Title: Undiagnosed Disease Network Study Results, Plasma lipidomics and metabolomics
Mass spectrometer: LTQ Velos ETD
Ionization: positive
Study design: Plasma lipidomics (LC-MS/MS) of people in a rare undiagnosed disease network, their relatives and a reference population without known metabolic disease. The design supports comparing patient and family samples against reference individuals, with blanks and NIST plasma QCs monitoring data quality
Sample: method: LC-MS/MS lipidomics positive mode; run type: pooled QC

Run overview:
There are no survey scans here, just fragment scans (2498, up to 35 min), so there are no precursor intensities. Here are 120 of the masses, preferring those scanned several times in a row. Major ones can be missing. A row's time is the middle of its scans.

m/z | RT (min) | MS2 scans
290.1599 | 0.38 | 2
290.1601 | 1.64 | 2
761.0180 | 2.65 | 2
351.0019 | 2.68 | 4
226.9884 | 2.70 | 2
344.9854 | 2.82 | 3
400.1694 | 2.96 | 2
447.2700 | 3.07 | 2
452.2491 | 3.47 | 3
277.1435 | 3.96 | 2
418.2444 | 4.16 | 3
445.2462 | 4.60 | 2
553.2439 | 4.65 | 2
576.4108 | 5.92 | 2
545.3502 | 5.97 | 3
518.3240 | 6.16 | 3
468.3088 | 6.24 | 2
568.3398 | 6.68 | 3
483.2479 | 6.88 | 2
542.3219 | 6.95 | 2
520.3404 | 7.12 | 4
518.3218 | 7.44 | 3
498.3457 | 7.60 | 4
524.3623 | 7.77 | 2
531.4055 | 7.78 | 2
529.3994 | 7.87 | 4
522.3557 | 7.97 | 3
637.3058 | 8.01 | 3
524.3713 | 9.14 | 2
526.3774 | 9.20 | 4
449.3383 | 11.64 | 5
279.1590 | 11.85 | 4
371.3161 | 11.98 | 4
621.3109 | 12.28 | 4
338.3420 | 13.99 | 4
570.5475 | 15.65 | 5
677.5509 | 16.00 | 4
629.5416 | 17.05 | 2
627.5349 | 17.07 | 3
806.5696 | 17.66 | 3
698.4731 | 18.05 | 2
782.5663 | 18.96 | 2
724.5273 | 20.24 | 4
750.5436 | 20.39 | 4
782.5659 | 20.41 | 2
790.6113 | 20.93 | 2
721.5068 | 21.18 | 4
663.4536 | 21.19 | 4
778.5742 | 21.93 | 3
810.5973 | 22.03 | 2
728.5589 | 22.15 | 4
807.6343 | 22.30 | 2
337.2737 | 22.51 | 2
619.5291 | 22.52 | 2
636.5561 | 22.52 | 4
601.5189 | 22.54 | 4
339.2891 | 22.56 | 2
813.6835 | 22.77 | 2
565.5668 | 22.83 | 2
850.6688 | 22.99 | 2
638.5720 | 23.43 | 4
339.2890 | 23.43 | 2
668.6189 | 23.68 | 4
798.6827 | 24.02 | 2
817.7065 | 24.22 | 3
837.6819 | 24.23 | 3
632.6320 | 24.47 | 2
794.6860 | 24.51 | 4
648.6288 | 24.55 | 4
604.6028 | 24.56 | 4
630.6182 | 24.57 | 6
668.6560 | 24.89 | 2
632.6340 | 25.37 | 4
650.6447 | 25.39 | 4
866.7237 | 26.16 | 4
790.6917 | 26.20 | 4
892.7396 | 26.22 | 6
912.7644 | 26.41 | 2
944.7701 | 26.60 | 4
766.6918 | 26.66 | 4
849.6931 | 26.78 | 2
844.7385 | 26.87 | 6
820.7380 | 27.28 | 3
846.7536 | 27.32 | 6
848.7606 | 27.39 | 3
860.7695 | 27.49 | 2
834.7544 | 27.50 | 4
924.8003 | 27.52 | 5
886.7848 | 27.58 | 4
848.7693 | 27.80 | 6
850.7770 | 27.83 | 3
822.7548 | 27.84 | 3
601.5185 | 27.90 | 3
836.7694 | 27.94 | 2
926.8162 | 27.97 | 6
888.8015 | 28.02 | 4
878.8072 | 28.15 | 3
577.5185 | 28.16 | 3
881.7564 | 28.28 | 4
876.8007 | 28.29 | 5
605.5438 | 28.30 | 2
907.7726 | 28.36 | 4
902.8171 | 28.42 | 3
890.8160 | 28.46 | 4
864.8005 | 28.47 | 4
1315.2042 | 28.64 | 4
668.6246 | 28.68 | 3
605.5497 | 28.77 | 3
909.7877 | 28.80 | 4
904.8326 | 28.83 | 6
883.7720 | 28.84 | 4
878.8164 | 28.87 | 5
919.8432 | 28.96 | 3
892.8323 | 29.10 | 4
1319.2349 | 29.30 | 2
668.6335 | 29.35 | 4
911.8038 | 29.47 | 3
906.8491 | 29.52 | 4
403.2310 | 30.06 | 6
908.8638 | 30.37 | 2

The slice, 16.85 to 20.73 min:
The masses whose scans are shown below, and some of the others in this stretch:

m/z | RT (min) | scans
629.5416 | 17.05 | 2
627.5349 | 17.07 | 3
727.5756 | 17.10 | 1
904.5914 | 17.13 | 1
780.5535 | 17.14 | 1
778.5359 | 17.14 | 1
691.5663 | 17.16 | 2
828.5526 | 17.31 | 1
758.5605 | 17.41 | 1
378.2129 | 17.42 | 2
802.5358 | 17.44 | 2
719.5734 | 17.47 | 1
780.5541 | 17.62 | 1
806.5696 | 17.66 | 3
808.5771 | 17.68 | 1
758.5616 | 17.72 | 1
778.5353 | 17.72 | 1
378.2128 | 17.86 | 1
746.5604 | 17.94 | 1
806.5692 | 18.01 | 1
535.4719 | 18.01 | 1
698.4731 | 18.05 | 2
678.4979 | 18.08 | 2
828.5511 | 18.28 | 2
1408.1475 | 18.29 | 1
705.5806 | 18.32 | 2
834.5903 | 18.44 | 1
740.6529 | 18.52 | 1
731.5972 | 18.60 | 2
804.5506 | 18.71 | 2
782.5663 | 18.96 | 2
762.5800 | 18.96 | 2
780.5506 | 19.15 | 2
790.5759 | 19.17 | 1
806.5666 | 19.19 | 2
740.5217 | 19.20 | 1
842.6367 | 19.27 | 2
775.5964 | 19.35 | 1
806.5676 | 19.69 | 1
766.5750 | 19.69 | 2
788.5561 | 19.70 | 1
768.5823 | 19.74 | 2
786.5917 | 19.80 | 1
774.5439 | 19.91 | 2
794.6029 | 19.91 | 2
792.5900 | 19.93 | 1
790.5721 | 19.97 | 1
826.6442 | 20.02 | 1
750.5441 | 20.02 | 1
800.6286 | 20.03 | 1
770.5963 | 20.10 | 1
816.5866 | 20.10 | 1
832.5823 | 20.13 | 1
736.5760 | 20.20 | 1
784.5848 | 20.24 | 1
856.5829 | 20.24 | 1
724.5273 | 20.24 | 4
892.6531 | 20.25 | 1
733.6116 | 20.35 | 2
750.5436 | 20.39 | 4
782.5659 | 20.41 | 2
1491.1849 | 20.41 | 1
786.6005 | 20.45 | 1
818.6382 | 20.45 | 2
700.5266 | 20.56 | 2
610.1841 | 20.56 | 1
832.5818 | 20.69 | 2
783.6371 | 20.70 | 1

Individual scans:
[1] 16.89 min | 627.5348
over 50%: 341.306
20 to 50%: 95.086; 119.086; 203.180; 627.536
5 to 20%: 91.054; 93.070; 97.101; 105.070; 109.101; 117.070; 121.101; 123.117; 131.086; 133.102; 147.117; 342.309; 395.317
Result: Tentative composition C41H71O4+.
Fragment ions:
  627.536: precursor
  395.317: C24H43O4+
  341.306: C21H41O3+
  203.180: C15H23+
  147.117: C11H15+
  133.102: C10H13+
  131.086: C10H11+
  123.117: C9H15+
  121.101: C9H13+
  119.086: C9H11+
  117.070: C9H9+
  109.101: C8H13+
  105.070: C8H9+
  97.101: C7H13+
  95.086: C7H11+
  93.070: C7H9+
  91.054: C7H7+

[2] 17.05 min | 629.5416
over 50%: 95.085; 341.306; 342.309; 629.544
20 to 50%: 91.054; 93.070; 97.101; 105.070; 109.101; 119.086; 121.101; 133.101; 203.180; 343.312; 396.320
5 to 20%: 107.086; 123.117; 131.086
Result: Tentative composition C41H71O4+. The selected precursor is its M+2 isotope peak.

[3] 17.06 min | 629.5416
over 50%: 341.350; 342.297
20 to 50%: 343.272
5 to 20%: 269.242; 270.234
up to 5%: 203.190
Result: Tentative composition C41H71O4+. The selected precursor is its M+2 isotope peak.

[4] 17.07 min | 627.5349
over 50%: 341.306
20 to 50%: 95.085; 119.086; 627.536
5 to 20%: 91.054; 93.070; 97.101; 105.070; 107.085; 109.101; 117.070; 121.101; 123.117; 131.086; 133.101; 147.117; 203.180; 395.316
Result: Tentative composition C41H71O4+.
Fragment ions:
  627.536: precursor
  395.316: C24H43O4+
  341.306: C21H41O3+
  203.180: C15H23+
  147.117: C11H15+
  133.101: C10H13+
  131.086: C10H11+
  123.117: C9H15+
  121.101: C9H13+
  119.086: C9H11+
  117.070: C9H9+
  109.101: C8H13+
  107.085: C8H11+
  105.070: C8H9+
  97.101: C7H13+
  95.085: C7H11+
  93.070: C7H9+
  91.054: C7H7+

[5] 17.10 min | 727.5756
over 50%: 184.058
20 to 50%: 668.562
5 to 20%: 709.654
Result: Tentative composition C41H80N2O6P+. This scan alone may not settle the call. Some main peaks are unassigned, so the spectrum may be mixed.

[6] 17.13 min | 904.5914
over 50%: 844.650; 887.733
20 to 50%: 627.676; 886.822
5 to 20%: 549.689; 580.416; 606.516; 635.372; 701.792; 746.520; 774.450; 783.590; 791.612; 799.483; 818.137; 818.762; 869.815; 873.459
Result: Tentative composition C47H87NO13P+.

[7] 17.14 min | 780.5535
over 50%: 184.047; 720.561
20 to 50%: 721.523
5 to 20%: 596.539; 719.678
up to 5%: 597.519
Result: Tentative composition C44H79NO8P+.

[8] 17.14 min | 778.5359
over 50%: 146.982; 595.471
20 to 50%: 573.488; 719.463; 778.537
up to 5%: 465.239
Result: Tentative composition C42H78NNaO8P+.
Fragment ions:
  778.537: precursor
  719.463: C39H69NaO8P+
  146.982: C2H5NaO4P+

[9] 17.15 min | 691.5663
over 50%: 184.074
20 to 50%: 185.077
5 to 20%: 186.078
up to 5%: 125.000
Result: Reads as inorganic or metal-containing ion. This scan alone may not settle the call.

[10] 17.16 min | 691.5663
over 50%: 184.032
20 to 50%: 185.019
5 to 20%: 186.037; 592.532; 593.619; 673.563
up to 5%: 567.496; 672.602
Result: Reads as inorganic or metal-containing ion. This scan alone may not settle the call.

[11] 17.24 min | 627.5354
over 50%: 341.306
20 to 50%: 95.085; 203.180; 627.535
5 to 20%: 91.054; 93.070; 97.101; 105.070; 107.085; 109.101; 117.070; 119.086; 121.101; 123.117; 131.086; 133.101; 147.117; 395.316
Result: Tentative composition C41H71O4+.
Fragment ions:
  627.535: precursor
  395.316: C24H43O4+
  341.306: C21H41O3+
  203.180: C15H23+
  147.117: C11H15+
  133.101: C10H13+
  131.086: C10H11+
  123.117: C9H15+
  121.101: C9H13+
  119.086: C9H11+
  117.070: C9H9+
  109.101: C8H13+
  107.085: C8H11+
  105.070: C8H9+
  97.101: C7H13+
  95.085: C7H11+
  93.070: C7H9+
  91.054: C7H7+

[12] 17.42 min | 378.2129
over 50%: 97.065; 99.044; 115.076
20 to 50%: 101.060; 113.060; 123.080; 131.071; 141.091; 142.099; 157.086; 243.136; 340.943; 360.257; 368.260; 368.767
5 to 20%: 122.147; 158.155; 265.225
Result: Small ions: 157.086 C8H13O3+, 123.080 C8H11O+, 115.076 C6H11O2+, 113.060 C6H9O2+, 101.060 C5H9O2+, 99.044 C5H7O2+, 97.065 C6H9O+. Tentative formulas, best first: C17H32NO8+ 0.36.

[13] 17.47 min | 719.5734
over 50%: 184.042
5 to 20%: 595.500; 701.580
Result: Tentative composition C39H80N2O7P+. This scan alone may not settle the call. Some main peaks are unassigned, so the spectrum may be mixed.

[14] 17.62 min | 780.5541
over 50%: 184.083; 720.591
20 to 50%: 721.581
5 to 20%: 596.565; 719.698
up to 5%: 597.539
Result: Tentative composition C44H79NO8P+. This scan alone may not settle the call.

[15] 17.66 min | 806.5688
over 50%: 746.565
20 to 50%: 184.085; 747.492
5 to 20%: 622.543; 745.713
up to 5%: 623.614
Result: Tentative composition C46H81NO8P+. This scan alone may not settle the call.

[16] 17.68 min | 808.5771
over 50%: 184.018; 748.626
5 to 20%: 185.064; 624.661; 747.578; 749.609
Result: Tentative composition C46H81NO8P+. The selected precursor is its M+2 isotope peak.

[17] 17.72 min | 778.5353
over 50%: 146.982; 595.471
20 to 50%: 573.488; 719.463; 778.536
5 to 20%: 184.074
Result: Tentative composition C42H78NNaO8P+. Class: Glycerophospholipids.
Fragment ions:
  778.536: precursor
  719.463: C39H69NaO8P+
  146.982: C2H5NaO4P+

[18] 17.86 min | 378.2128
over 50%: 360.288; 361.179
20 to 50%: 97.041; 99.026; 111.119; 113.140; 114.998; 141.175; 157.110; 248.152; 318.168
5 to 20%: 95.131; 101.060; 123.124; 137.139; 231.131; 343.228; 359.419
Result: Tentative composition C17H32NO8+. This scan alone may not settle the call.

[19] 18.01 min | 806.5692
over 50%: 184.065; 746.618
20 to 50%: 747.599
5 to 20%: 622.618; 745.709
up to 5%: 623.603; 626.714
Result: Tentative composition C46H81NO8P+.

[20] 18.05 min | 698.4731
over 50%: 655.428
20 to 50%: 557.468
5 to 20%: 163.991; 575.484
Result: The ion is C36H70NNaO8P+. This scan alone may not settle the call.

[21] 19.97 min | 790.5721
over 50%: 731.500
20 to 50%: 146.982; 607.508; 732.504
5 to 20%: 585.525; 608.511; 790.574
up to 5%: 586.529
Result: C44H82NNaO7P+; most likely C44H82NO7P as [M+Na]+. No structure assigned.
Fragment ions:
  790.574: precursor
  731.500: C41H73NaO7P+
  585.525: C39H69O3+
  146.982: C2H5NaO4P+

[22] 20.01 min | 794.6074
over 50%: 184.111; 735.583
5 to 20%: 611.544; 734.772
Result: A weak lead: PC O-38:5, C46H84NO7P, [M+H]+. This scan alone may not settle the call.
Fragment ions:
  611.544: C44H69N+•
  184.111: C6H19NO3P+

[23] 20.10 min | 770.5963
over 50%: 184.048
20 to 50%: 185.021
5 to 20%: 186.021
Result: Tentative composition C44H83NO7P+. The selected precursor is its M+2 isotope peak.

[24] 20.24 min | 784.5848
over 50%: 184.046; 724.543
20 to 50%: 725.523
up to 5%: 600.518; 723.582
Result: Tentative composition C44H83NO8P+.

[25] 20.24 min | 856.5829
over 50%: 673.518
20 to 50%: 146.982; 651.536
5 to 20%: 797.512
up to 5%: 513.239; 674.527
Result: A weak lead: PC 40:6, C48H84NO8P, [M+Na]+.
Fragment ions:
  797.512: C45H75NaO8P+
  651.536: C43H71O4+
  513.239: C27H39NaO6P+
  146.982: C2H5NaO4P+

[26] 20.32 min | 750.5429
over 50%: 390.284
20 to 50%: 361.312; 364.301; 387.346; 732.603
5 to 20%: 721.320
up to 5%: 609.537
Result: Tentative composition C43H77NO7P+.

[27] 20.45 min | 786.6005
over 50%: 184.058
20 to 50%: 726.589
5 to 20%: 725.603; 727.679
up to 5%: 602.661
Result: Tentative composition C44H85NO8P+.

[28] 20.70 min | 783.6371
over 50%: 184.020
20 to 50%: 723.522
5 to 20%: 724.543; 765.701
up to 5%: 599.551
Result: Tentative composition C45H88N2O6P+. This scan alone may not settle the call.

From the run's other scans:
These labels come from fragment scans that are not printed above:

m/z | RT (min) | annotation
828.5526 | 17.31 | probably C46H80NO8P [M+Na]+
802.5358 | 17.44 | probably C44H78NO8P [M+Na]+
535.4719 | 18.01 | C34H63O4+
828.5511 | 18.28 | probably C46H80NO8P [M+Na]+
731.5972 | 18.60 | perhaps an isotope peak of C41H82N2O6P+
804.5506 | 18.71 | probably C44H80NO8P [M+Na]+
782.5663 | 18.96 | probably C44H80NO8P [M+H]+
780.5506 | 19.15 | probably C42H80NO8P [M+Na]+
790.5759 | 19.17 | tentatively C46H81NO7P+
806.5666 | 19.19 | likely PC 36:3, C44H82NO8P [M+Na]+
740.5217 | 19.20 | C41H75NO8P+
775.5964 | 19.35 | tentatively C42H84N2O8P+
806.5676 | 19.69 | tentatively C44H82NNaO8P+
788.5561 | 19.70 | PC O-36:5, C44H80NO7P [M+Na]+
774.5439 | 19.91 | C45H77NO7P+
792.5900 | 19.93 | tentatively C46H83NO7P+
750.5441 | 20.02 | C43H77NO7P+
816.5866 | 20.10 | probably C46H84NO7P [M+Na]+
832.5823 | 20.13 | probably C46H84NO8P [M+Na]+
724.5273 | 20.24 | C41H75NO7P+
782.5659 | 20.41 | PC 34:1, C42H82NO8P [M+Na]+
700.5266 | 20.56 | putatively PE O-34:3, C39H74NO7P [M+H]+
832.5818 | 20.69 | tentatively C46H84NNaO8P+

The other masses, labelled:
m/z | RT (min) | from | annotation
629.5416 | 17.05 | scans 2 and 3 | perhaps an isotope peak of C41H71O4+
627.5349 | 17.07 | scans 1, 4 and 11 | tentatively C41H71O4+
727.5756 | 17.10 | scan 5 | tentatively C41H80N2O6P+ (the spectrum may be mixed)
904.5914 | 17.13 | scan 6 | tentatively C47H87NO13P+
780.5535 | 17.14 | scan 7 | tentatively C44H79NO8P+
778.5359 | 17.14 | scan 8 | tentatively C42H78NNaO8P+
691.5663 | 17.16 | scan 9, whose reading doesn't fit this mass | unlabelled
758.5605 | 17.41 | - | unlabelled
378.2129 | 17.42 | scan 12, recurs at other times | unlabelled (perhaps background, or a peak's tail)
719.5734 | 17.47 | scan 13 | tentatively C39H80N2O7P+ (the spectrum may be mixed)
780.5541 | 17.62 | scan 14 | tentatively C44H79NO8P+
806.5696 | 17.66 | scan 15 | tentatively C46H81NO8P+
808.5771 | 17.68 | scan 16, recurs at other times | perhaps an isotope peak of C46H81NO8P+ (perhaps background, or a peak's tail)
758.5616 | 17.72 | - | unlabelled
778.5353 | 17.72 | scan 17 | tentatively C42H78NNaO8P+
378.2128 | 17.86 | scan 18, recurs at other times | tentatively C17H32NO8+ (perhaps background, or a peak's tail)
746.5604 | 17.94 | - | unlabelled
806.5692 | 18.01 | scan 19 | tentatively C46H81NO8P+
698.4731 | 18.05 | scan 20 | probably C36H70NNaO8P+
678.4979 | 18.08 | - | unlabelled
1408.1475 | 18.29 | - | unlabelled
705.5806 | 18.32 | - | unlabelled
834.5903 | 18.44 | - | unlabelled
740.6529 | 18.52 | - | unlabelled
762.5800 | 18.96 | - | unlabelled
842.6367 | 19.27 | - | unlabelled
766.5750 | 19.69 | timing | probably [M+H]+ of the molecule that gives 788.5561 (PC O-36:5)
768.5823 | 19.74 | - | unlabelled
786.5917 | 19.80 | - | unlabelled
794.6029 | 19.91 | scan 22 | tentatively PC O-38:5, C46H84NO7P [M+H]+
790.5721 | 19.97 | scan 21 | probably C44H82NO7P [M+Na]+
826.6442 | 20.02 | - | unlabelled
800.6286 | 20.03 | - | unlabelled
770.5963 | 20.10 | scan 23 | perhaps an isotope peak of C44H83NO7P+
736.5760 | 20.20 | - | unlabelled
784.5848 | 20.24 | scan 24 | tentatively C44H83NO8P+
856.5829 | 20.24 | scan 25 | tentatively PC 40:6, C48H84NO8P [M+Na]+
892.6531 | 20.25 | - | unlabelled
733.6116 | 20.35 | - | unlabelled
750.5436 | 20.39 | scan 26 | tentatively C43H77NO7P+
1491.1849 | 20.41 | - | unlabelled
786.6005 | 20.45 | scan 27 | tentatively C44H85NO8P+
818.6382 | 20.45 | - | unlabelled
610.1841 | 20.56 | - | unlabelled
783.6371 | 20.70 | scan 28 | tentatively C45H88N2O6P+

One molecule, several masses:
- At 19.70 min, 2 masses probably come from one molecule, PC O-36:5 (C44H80NO7P): 788.5561 [M+Na]+ and 766.5750 [M+H]+.